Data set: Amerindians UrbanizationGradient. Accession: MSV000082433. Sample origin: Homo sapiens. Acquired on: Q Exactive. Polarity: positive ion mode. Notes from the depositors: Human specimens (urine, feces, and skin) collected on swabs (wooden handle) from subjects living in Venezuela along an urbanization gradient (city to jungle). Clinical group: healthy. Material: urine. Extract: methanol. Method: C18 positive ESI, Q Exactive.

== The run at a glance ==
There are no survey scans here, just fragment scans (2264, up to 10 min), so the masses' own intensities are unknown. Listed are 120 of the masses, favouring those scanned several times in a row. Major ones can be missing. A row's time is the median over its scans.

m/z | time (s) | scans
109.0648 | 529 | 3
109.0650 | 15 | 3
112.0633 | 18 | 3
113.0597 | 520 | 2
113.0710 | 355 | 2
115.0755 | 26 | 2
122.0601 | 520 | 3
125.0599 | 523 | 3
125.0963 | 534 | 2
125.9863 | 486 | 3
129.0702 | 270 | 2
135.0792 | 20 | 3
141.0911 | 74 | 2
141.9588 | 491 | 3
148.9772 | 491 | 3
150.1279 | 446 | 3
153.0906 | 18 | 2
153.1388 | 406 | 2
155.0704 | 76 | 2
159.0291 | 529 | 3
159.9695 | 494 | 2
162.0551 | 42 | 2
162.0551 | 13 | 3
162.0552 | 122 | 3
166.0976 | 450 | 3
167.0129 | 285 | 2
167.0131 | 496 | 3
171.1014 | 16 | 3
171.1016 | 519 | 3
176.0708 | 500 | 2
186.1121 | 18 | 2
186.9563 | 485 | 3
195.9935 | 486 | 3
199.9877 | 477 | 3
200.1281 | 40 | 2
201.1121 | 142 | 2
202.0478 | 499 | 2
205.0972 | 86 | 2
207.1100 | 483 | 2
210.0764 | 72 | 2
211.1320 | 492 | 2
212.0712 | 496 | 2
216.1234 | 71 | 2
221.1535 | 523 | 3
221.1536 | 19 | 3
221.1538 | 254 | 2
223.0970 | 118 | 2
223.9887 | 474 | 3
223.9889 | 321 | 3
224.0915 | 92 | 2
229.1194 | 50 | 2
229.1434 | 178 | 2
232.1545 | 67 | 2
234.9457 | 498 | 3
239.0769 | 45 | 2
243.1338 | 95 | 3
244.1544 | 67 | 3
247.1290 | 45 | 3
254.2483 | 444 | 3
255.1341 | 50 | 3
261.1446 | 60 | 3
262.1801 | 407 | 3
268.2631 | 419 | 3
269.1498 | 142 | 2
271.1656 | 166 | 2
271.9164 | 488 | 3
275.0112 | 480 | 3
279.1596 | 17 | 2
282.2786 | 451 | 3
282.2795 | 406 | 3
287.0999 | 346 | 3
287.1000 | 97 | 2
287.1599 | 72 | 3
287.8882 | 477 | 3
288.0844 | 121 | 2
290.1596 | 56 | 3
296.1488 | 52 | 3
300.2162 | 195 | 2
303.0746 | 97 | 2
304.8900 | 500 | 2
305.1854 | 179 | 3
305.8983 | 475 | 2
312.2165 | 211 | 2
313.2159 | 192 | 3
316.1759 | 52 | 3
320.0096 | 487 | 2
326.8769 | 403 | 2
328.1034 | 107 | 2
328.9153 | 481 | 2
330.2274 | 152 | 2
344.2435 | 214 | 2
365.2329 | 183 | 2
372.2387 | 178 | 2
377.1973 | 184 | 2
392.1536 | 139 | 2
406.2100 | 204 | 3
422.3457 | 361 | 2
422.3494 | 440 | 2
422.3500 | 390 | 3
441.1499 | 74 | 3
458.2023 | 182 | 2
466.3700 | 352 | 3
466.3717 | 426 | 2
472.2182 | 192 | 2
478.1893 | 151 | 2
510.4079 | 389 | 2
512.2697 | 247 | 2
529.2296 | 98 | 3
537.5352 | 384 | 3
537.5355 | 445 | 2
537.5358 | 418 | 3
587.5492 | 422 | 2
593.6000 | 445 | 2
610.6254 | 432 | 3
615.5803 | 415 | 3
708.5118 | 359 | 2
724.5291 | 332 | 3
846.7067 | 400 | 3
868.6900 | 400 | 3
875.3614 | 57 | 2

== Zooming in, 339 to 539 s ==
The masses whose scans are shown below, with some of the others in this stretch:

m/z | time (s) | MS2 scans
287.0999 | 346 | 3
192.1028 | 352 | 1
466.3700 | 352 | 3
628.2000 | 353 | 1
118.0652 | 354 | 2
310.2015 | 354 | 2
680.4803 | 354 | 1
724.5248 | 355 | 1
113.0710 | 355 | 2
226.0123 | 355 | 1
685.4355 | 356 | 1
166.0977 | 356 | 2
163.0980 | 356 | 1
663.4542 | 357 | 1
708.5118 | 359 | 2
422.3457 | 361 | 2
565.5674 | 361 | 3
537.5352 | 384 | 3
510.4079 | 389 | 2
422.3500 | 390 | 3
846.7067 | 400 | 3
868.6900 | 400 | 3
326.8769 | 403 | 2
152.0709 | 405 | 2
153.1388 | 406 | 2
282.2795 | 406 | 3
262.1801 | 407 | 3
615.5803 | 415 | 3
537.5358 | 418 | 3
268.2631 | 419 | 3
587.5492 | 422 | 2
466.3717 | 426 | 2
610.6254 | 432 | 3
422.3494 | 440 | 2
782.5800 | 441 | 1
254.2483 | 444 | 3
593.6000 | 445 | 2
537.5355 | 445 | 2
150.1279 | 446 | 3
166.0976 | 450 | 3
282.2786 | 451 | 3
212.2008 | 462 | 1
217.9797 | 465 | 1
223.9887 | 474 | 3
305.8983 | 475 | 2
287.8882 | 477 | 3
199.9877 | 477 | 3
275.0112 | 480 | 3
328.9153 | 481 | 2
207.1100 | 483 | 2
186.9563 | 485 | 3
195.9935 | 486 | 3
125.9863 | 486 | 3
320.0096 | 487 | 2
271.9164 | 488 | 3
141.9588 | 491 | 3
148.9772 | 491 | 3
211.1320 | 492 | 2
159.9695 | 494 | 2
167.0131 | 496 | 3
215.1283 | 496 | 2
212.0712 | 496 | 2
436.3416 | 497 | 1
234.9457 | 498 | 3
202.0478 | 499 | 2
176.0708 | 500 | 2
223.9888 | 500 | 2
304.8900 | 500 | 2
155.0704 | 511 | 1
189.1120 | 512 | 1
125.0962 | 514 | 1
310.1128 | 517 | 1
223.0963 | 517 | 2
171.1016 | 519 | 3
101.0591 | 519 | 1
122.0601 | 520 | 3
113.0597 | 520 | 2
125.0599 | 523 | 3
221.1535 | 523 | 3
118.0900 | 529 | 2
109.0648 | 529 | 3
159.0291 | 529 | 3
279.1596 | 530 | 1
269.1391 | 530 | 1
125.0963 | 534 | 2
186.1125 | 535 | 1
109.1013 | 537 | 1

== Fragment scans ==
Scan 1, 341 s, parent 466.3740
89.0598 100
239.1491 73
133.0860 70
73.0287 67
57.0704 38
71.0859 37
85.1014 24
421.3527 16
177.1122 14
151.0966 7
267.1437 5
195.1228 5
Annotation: Ion C24H52NO7+, likely [M+NH4]+ of C24H48O7; structure open. (p = 0.90). Class: Carboxylic acids and derivatives.
Assigned peaks:
- 57.0704 C4H9+
- 71.0859 C5H11+
- 73.0287 C3H5O2+
- 85.1014 C6H13+
- 151.0966 C6H15O4+
- 195.1228 C8H19O5+
- 239.1491 C10H23O6+
- 267.1437 C11H23O7+
- 421.3527 C23H49O6+
Chance of each structure for C24H48O7 [M+NH4]+:
- CCCCCCCCCCCCCC(=O)OCCOCCOCCOCCOCCO 0.07
- CCCCCCCCCCCCCOCCOCCOCCOCCOCCOC=O (in silico) 0.07
- CCCCCCCCCCCCOCCOCCOCCOCCOCCOC(C)=O 0.04
- other 0.82

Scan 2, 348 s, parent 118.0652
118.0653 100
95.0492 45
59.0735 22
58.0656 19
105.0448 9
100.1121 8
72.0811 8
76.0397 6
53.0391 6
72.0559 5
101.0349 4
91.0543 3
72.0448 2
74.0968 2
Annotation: Ion formula C8H8N+; adduct and structure open.

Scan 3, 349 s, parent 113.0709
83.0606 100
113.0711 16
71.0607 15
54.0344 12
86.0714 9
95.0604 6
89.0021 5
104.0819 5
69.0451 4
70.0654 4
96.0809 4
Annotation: Ion C5H9N2O+, likely [M+H]+ of C5H8N2O; structure open. (p = 0.76).
Assigned peaks:
- 54.0344 C3H4N+
- 69.0451 C3H5N2+
- 70.0654 C4H8N+
- 71.0607 C3H7N2+
- 83.0606 C4H7N2+
- 95.0604 C5H7N2+
- 113.0711 precursor

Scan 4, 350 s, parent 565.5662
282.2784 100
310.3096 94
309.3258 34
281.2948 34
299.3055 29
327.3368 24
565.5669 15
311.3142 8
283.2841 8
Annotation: Likely N-[2-(hexadecanoylamino)ethyl]octadecanamide, CCCCCCCCCCCCCCCCCC(=O)NCCNC(=O)CCCCCCCCCCCCCCC or a close isomer (C36H72N2O2, [M+H]+). (p = 0.73). Class: Fatty Acyls.
Assigned peaks:
- 281.2948 C18H37N2+
- 282.2784 C18H36NO+
- 299.3055 C18H39N2O+
- 309.3258 C20H41N2+
- 310.3096 C20H40NO+
- 327.3368 C20H43N2O+
- 565.5669 precursor

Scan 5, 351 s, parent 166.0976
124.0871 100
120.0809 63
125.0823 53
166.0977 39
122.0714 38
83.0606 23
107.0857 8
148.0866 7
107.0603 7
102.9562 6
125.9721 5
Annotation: Ion C8H12N3O+, likely [M+H]+ of C8H11N3O; structure open. (p = 0.84).
Assigned peaks:
- 83.0606 C4H7N2+
- 107.0603 C6H7N2+
- 122.0714 C6H8N3+
- 124.0871 C6H10N3+
- 148.0866 C8H10N3+
- 166.0977 precursor
Chance of each structure for C8H11N3O [M+H]+:
- N-(2,5-dimethylpyrimidin-4-yl)acetamide, CC(=O)Nc1nc(C)ncc1C (in silico) 0.09
- CC(=O)Nc1cnc(C)nc1C (in silico) 0.04
- CC(=O)Nc1nc(C)cnc1C (in silico) 0.04
- other 0.83

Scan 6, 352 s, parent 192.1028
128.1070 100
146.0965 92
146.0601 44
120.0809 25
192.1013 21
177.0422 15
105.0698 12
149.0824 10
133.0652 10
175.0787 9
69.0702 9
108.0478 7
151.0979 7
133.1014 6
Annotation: Ion formula C11H14NO2+; adduct and structure open. (p = 1.00).
Assigned peaks:
- 69.0702 C5H9+
- 105.0698 C8H9+
- 120.0809 C8H10N+
- 133.0652 C9H9O+
- 133.1014 C10H13+
- 146.0601 C9H8NO+
- 146.0965 C10H12N+
- 192.1013 precursor

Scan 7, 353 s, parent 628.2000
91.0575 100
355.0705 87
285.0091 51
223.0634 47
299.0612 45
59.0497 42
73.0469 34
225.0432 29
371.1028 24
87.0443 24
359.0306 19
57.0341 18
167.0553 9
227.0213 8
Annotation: Reads as siloxane background ion. (p = 0.95)

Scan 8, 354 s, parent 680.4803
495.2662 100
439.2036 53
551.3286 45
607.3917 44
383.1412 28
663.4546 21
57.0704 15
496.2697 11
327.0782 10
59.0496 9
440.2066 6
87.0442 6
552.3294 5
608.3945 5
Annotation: [M+NH4]+ of C42H63O4P, probably Tris(2,4-di-tert-butylphenyl)phosphate, CC(C)(C)c1ccc(OP(=O)(Oc2ccc(C(C)(C)C)cc2C(C)(C)C)Oc2ccc(C(C)(C)C)cc2C(C)(C)C)c(C(C)(C)C)c1. (p = 0.86). Class: Organic phosphoric acids and derivatives.
Assigned peaks:
- 57.0704 C4H9+ from *C(C)(C)C
- 59.0496 C3H7O+
- 327.0782 C18H16O4P+
- 383.1412 C22H24O4P+
- 439.2036 C26H32O4P+
- 495.2662 C30H40O4P+
- 551.3286 C34H48O4P+
- 607.3917 C38H56O4P+
- 663.4546 C42H64O4P+
Chance of each structure for C42H63O4P [M+NH4]+:
- Tris(2,4-di-tert-butylphenyl)phosphate, CC(C)(C)c1ccc(OP(=O)(Oc2ccc(C(C)(C)C)cc2C(C)(C)C)Oc2ccc(C(C)(C)C)cc2C(C)(C)C)c(C(C)(C)C)c1 0.86
- other 0.14

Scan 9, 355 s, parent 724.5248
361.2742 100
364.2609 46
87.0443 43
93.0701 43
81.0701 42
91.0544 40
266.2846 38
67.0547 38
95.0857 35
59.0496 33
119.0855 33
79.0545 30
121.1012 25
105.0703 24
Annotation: Ion formula C41H75NO7P+; adduct and structure open. This scan alone may not settle the call. (p = 0.90).
Assigned peaks:
- 59.0496 C3H7O+
- 67.0547 C5H7+
- 79.0545 C6H7+
- 81.0701 C6H9+
- 87.0443 C4H7O2+
- 91.0544 C7H7+
- 93.0701 C7H9+
- 95.0857 C7H11+
- 105.0703 C8H9+
- 119.0855 C9H11+
- 121.1012 C9H13+
- 266.2846 C18H36N+
- 361.2742 C23H37O3+
- 364.2609 C18H39NO4P+

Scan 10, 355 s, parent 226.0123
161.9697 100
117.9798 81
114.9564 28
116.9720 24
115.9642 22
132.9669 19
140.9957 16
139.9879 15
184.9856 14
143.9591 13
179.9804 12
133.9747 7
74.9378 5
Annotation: Reads as inorganic or metal-containing ion. (p = 0.80)

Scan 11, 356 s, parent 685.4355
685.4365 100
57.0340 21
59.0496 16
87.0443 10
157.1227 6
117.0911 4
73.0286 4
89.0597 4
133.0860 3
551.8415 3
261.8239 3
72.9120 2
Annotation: Comes out with scan 8, and together they fit one molecule, C42H63O4P, as [M+NH4]+ there and [M+Na]+ here. That would make the ion C42H63NaO4P+.

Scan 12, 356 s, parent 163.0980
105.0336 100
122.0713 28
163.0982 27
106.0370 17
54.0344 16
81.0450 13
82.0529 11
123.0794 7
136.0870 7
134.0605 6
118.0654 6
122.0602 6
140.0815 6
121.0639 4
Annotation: Ion formula C8H11N4+; adduct and structure open.

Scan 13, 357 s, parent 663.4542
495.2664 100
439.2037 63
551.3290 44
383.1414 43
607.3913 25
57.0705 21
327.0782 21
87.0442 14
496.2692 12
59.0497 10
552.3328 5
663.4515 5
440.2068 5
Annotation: Appears at about the same time as scan 8, and the two masses fit one molecule, C42H63O4P, as [M+NH4]+ there and [M+H]+ here. Tentative: Tris(2,4-di-tert-butylphenyl)phosphate (C42H63O4P, [M+H]+), CC(C)(C)c1ccc(OP(=O)(Oc2ccc(C(C)(C)C)cc2C(C)(C)C)Oc2ccc(C(C)(C)C)cc2C(C)(C)C)c(C(C)(C)C)c1, or a close isomer.
Assigned peaks:
- 327.0782 C18H16O4P+
- 383.1414 C22H24O4P+
- 439.2037 C26H32O4P+
- 495.2664 C30H40O4P+
- 551.3290 C34H48O4P+
- 607.3913 C38H56O4P+
- 663.4515 precursor

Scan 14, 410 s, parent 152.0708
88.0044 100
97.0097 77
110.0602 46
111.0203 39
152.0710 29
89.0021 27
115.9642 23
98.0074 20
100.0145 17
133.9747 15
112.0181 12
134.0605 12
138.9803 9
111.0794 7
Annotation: Ion C8H10NO2+, likely [M+H]+ of C8H9NO2; structure open. Some main peaks are unassigned, so the spectrum may be mixed.

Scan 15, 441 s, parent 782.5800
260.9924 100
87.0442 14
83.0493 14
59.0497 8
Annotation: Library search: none. Formula: undetermined. By mass alone: 87.0442 C4H7O2+, 83.0493 C5H7O+, 59.0497 C3H7O+.

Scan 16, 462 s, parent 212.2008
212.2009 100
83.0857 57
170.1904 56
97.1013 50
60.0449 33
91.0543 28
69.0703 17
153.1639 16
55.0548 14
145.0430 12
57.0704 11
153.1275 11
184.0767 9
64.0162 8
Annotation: Ion formula C13H26NO+; adduct and structure open. (p = 1.00).
Assigned peaks:
- 55.0548 C4H7+
- 57.0704 C4H9+
- 60.0449 C2H6NO+
- 69.0703 C5H9+
- 83.0857 C6H11+
- 91.0543 C7H7+
- 97.1013 C7H13+
- 153.1275 C10H17O+
- 153.1639 C11H21+
- 170.1904 C11H24N+
- 212.2009 precursor

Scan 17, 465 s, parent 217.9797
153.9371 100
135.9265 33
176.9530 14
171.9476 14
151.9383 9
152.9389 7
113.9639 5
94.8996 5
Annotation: Reads as inorganic or metal-containing ion. (p = 0.80)

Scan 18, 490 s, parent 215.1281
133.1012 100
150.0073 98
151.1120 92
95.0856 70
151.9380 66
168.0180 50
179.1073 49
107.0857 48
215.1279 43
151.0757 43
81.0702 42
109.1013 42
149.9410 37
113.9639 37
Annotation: Ion C11H19O4+, likely [M+H]+ of C11H18O4; structure open. (p = 0.94).
Assigned peaks:
- 81.0702 C6H9+
- 95.0856 C7H11+
- 107.0857 C8H11+
- 109.1013 C8H13+
- 133.1012 C10H13+
- 151.0757 C9H11O2+
- 151.1120 C10H15O+
- 179.1073 C11H15O2+
- 215.1279 precursor

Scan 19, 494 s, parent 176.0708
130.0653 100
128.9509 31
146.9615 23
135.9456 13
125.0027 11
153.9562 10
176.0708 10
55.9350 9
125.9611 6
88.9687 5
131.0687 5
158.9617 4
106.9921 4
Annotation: Best structure, with high confidence: Indole-3-acetic acid, O=C(O)Cc1c[nH]c2ccccc12 (C10H9NO2, [M+H]+). (p = 0.90). Class: Indoles and derivatives.
Assigned peaks:
- 130.0653 C9H8N+ indolylmethyl (quinolinium)
- 176.0708 precursor
Chance of each structure for C10H9NO2 [M+H]+:
- Indole-3-acetic acid, O=C(O)Cc1c[nH]c2ccccc12 0.90
- other 0.10

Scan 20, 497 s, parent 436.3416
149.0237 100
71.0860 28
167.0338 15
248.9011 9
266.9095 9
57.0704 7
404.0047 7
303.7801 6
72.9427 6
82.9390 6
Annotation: Ion C26H46NO4+, likely [M+NH4]+ of C26H42O4; structure open. (p = 0.91). Class: Benzene and substituted derivatives.
Assigned peaks:
- 57.0704 C4H9+
- 71.0860 C5H11+
- 149.0237 C8H5O3+
- 167.0338 C8H7O4+
Chance of each structure for C26H42O4 [M+NH4]+:
- Dinonyl phthalate, CCCCCCCCCOC(=O)c1ccccc1C(=O)OCCCCCCCCC 0.11
- Octyl decyl phthalate, CCCCCCCCCCOC(=O)c1ccccc1C(=O)OCCCCCCCC 0.05
- 1-O-heptyl 2-O-undecyl benzene-1,2-dicarboxylate, CCCCCCCCCCCOC(=O)c1ccccc1C(=O)OCCCCCCC 0.04
- bis(2-ethylheptyl) benzene-1,2-dicarboxylate, CCCCCC(CC)COC(=O)c1ccccc1C(=O)OCC(CC)CCCCC 0.03
- other 0.77

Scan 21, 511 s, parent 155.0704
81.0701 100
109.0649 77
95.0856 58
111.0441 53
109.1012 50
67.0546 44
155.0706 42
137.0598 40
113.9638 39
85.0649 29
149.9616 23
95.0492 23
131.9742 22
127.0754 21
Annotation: Ion formula C8H11O3+; adduct and structure open. (p = 1.00).
Assigned peaks:
- 67.0546 C5H7+
- 81.0701 C6H9+
- 85.0649 C5H9O+
- 95.0492 C6H7O+
- 109.0649 C7H9O+
- 111.0441 C6H7O2+
- 127.0754 C7H11O2+
- 137.0598 C8H9O2+
- 155.0706 precursor

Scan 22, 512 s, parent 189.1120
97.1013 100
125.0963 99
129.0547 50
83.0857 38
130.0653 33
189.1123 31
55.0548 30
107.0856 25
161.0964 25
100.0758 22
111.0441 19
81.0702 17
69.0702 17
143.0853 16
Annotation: Ion C9H17O4+, likely [M+H]+ of C9H16O4; structure open. (p = 0.95).
Assigned peaks:
- 55.0548 C4H7+
- 69.0702 C5H9+
- 81.0702 C6H9+
- 83.0857 C6H11+
- 97.1013 C7H13+
- 107.0856 C8H11+
- 111.0441 C6H7O2+
- 125.0963 C8H13O+
- 129.0547 C6H9O3+
- 189.1123 precursor

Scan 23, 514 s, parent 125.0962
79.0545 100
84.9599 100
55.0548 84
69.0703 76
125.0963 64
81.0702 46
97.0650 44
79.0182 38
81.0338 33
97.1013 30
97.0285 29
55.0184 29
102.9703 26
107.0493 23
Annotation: Ion formula C8H13O+; adduct and structure open. May be an in-source fragment. (p = 1.00).
Assigned peaks:
- 55.0184 C3H3O+
- 55.0548 C4H7+
- 69.0703 C5H9+
- 79.0545 C6H7+
- 81.0338 C5H5O+
- 81.0702 C6H9+
- 97.0650 C6H9O+
- 97.1013 C7H13+
- 125.0963 precursor

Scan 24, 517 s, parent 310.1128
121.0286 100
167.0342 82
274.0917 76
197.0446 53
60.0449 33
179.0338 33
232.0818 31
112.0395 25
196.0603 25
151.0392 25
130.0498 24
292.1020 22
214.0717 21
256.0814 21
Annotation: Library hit: N-acetylneuraminate; C11H19NO9; [M+H]+; N(=C(C)O)C1C(O)CC(O)(C(=O)O)OC1C(O)C(O)CO. Ambiguous: Aceneuramic acid (CC(=O)NC(C(O)CC(=O)C(=O)O)C(O)C(O)C(O)CO) fits too. Belongs to Organic oxygen compounds / Organooxygen compounds.
Assigned peaks:
- 60.0449 C2H6NO+
- 112.0395 C5H6NO2+
- 121.0286 C7H5O2+
- 130.0498 C5H8NO3+
- 151.0392 C8H7O3+
- 167.0342 C8H7O4+
- 179.0338 C9H7O4+
- 196.0603 C9H10NO4+
- 197.0446 C9H9O5+
- 214.0717 C9H12NO5+
- 232.0818 C9H14NO6+
- 256.0814 C11H14NO6+
- 274.0917 C11H16NO7+
- 292.1020 C11H18NO8+

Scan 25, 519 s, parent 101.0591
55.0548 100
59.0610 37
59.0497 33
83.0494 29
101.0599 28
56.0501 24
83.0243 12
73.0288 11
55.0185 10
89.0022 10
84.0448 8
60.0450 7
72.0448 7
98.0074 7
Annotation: Ion C5H9O2+, likely [M+H]+ of C5H8O2; structure open. (p = 0.94).
Assigned peaks:
- 55.0185 C3H3O+
- 55.0548 C4H7+
- 59.0497 C3H7O+
- 73.0288 C3H5O2+
- 83.0494 C5H7O+
- 101.0599 precursor
Chance of each structure for C5H8O2 [M+H]+:
- 5-valerolactone, O=C1CCCCO1 0.25
- pent-2-enoic acid, CCC=CC(=O)O 0.11
- 4-ethyloxetan-2-one, CCC1CC(=O)O1 0.03
- Cyclobutanecarboxylic acid, O=C(O)C1CCC1 0.03
- other 0.58

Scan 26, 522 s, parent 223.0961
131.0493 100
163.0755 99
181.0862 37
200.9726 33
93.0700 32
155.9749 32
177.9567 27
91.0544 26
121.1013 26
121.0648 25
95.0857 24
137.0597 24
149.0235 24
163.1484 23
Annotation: Ion formula C12H15O4+; adduct and structure open. May be an in-source fragment. (p = 1.00).
Assigned peaks:
- 91.0544 C7H7+
- 93.0700 C7H9+
- 95.0857 C7H11+
- 121.0648 C8H9O+
- 121.1013 C9H13+
- 131.0493 C9H7O+
- 137.0597 C8H9O2+
- 149.0235 C8H5O3+
- 163.0755 C10H11O2+
- 181.0862 C10H13O3+

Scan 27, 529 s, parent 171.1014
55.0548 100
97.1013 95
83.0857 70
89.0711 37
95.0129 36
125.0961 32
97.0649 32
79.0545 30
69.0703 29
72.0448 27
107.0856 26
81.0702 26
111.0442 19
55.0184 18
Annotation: Ion formula C9H15O3+; adduct and structure open. (p = 1.00).
Assigned peaks:
- 55.0184 C3H3O+
- 55.0548 C4H7+
- 69.0703 C5H9+
- 79.0545 C6H7+
- 81.0702 C6H9+
- 83.0857 C6H11+
- 97.0649 C6H9O+
- 97.1013 C7H13+
- 107.0856 C8H11+
- 111.0442 C6H7O2+
- 125.0961 C8H13O+

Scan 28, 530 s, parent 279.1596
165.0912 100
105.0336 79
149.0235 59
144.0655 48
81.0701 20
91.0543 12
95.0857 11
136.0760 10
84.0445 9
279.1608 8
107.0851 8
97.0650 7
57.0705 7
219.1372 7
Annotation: Ion C16H23O4+, likely [M+H]+ of C16H22O4; structure open. (p = 0.95).
Assigned peaks:
- 57.0705 C4H9+
- 81.0701 C6H9+
- 91.0543 C7H7+
- 95.0857 C7H11+
- 97.0650 C6H9O+
- 105.0336 C7H5O+
- 107.0851 C8H11+
- 149.0235 C8H5O3+
- 165.0912 C10H13O2+
- 219.1372 C14H19O2+
- 279.1608 precursor
Chance of each structure for C16H22O4 [M+H]+:
- alpha-Cehc, Cc1c(C)c2c(c(C)c1O)CCC(C)(CCC(=O)O)O2 0.12
- alpha-tocopheronolactone, Cc1c(C)c(O)c(CCC2(C)CCC(=O)O2)c(C)c1O 0.12
- other 0.76

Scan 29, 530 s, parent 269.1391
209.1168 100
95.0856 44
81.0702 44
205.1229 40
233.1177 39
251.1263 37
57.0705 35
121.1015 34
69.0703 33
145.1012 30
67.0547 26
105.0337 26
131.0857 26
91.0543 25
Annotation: Ion formula C14H21O5+; adduct and structure open. (p = 0.91).
Assigned peaks:
- 57.0705 C4H9+
- 67.0547 C5H7+
- 69.0703 C5H9+
- 81.0702 C6H9+
- 91.0543 C7H7+
- 95.0856 C7H11+
- 105.0337 C7H5O+
- 121.1015 C9H13+
- 131.0857 C10H11+
- 145.1012 C11H13+
- 205.1229 C13H17O2+
- 209.1168 C12H17O3+
- 233.1177 C14H17O3+

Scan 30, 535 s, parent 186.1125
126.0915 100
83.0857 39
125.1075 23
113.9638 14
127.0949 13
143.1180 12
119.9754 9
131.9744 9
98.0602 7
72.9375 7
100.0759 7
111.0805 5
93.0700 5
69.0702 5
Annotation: Ion formula C9H16NO3+; adduct and structure open. (p = 0.99).
Assigned peaks:
- 69.0702 C5H9+
- 83.0857 C6H11+
- 93.0700 C7H9+
- 98.0602 C5H8NO+
- 100.0759 C5H10NO+
- 111.0805 C7H11O+
- 126.0915 C7H12NO+

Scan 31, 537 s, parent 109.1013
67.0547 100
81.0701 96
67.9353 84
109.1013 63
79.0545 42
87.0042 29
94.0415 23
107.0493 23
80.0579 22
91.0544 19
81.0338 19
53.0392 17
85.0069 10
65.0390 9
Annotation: Ion formula C8H13+; adduct and structure open. (p = 0.98).
Assigned peaks:
- 53.0392 C4H5+
- 65.0390 C5H5+
- 67.0547 C5H7+
- 79.0545 C6H7+
- 81.0701 C6H9+
- 109.1013 precursor
Chance of each structure for C8H12 [M+H]+:
- 4-Vinylcyclohexene, C=CC1CC=CCC1 0.06
- 1,3-Octadiene, C1=CCCCCC=C1 0.04
- other 0.90

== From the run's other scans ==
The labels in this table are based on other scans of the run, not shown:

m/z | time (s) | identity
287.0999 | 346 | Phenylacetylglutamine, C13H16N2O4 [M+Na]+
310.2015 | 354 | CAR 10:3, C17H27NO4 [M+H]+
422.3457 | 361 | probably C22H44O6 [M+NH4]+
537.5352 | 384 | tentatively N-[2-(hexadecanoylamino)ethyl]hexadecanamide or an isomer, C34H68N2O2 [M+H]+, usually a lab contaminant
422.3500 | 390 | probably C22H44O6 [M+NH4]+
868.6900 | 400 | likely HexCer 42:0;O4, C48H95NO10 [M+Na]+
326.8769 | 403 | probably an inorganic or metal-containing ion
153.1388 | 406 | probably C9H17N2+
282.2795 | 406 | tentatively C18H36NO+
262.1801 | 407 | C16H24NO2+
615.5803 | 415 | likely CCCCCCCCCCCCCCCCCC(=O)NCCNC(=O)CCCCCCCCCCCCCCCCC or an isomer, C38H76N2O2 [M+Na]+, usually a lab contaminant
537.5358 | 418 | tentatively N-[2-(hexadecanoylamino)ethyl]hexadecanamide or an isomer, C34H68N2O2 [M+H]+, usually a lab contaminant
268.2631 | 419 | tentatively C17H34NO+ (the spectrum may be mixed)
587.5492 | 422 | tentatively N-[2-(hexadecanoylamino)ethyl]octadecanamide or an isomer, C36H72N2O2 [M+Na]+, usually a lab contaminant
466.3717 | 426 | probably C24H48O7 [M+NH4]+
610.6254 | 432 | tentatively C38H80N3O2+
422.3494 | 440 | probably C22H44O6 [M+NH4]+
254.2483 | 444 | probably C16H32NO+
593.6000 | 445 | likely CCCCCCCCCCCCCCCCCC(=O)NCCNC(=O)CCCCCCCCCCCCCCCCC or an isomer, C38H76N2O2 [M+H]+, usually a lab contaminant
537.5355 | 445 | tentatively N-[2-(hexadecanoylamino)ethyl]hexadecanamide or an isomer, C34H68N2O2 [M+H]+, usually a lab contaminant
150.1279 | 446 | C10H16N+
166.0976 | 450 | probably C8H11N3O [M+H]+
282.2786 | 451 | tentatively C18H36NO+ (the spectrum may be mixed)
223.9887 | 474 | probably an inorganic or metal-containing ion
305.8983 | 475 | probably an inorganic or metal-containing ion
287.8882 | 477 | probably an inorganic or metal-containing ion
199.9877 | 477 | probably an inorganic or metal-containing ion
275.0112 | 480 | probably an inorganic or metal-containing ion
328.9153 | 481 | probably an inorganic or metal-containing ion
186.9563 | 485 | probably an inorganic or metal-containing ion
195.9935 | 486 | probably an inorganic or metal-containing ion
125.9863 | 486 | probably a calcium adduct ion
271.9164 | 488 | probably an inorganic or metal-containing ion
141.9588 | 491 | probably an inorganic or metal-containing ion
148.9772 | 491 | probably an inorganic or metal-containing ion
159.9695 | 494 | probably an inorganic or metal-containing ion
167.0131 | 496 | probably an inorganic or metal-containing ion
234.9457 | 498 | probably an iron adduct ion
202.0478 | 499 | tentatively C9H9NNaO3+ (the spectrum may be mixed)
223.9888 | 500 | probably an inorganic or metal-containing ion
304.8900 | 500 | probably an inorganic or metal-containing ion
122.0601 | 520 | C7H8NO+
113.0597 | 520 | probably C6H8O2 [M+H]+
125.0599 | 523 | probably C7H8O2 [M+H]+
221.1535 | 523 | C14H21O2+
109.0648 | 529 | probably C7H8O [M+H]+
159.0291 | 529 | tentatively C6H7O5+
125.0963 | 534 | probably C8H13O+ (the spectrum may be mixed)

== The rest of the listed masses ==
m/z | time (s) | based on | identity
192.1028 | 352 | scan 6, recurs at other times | C11H14NO2+ (perhaps background, or a peak's tail)
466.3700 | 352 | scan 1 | probably C24H48O7 [M+NH4]+
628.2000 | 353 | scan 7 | probably a siloxane background ion
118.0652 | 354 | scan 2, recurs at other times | probably C8H8N+ (perhaps background, or a peak's tail)
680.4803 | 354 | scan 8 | likely Tris(2,4-di-tert-butylphenyl)phosphate, C42H63O4P [M+NH4]+, usually a lab contaminant
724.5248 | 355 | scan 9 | probably C41H75NO7P+
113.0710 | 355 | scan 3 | probably C5H8N2O [M+H]+
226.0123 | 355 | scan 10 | probably an inorganic or metal-containing ion
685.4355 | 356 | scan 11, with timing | probably [M+Na]+ of the molecule that gives 680.4803 (likely Tris(2,4-di-tert-butylphenyl)phosphate), usually a lab contaminant
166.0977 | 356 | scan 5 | probably C8H11N3O [M+H]+
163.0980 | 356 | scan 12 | probably C8H11N4+
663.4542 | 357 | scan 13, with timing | probably [M+H]+ of the molecule that gives 680.4803 (likely Tris(2,4-di-tert-butylphenyl)phosphate), usually a lab contaminant
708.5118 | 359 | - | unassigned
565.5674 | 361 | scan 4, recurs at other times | likely N-[2-(hexadecanoylamino)ethyl]octadecanamide or an isomer, C36H72N2O2 [M+H]+, usually a lab contaminant (perhaps background, or a peak's tail)
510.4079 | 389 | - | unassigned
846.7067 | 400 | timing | probably [M+H]+ of the molecule that gives 868.6900 (likely HexCer 42:0;O4)
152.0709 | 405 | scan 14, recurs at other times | probably C8H9NO2 [M+H]+ (the spectrum may be mixed) (perhaps background, or a peak's tail)
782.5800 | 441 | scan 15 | unassigned
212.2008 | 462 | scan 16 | C13H26NO+
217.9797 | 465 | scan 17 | probably an inorganic or metal-containing ion
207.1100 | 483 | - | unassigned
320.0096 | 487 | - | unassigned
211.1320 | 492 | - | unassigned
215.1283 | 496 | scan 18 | probably C11H18O4 [M+H]+
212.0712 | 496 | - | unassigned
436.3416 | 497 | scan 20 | probably C26H42O4 [M+NH4]+
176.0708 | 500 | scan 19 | Indole-3-acetic acid, C10H9NO2 [M+H]+
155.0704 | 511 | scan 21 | C8H11O3+
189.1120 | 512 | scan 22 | probably C9H16O4 [M+H]+
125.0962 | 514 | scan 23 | C8H13O+
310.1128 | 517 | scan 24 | putatively N-acetylneuraminate or an isomer, C11H19NO9 [M+H]+
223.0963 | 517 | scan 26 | C12H15O4+
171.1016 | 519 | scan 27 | C9H15O3+
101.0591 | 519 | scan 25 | probably C5H8O2 [M+H]+
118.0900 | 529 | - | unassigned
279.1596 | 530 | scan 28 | probably C16H22O4 [M+H]+
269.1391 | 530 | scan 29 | C14H21O5+
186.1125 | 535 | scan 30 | C9H16NO3+
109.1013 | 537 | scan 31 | C8H13+

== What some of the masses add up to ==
- At 354 s, 3 masses probably come from one molecule, likely Tris(2,4-di-tert-butylphenyl)phosphate (C42H63O4P), usually a lab contaminant: 680.4803 [M+NH4]+, 663.4542 [M+H]+ and 685.4355 [M+Na]+.
- At 400 s, 2 masses probably come from one molecule, likely HexCer 42:0;O4 (C48H95NO10): 868.6900 [M+Na]+ and 846.7067 [M+H]+.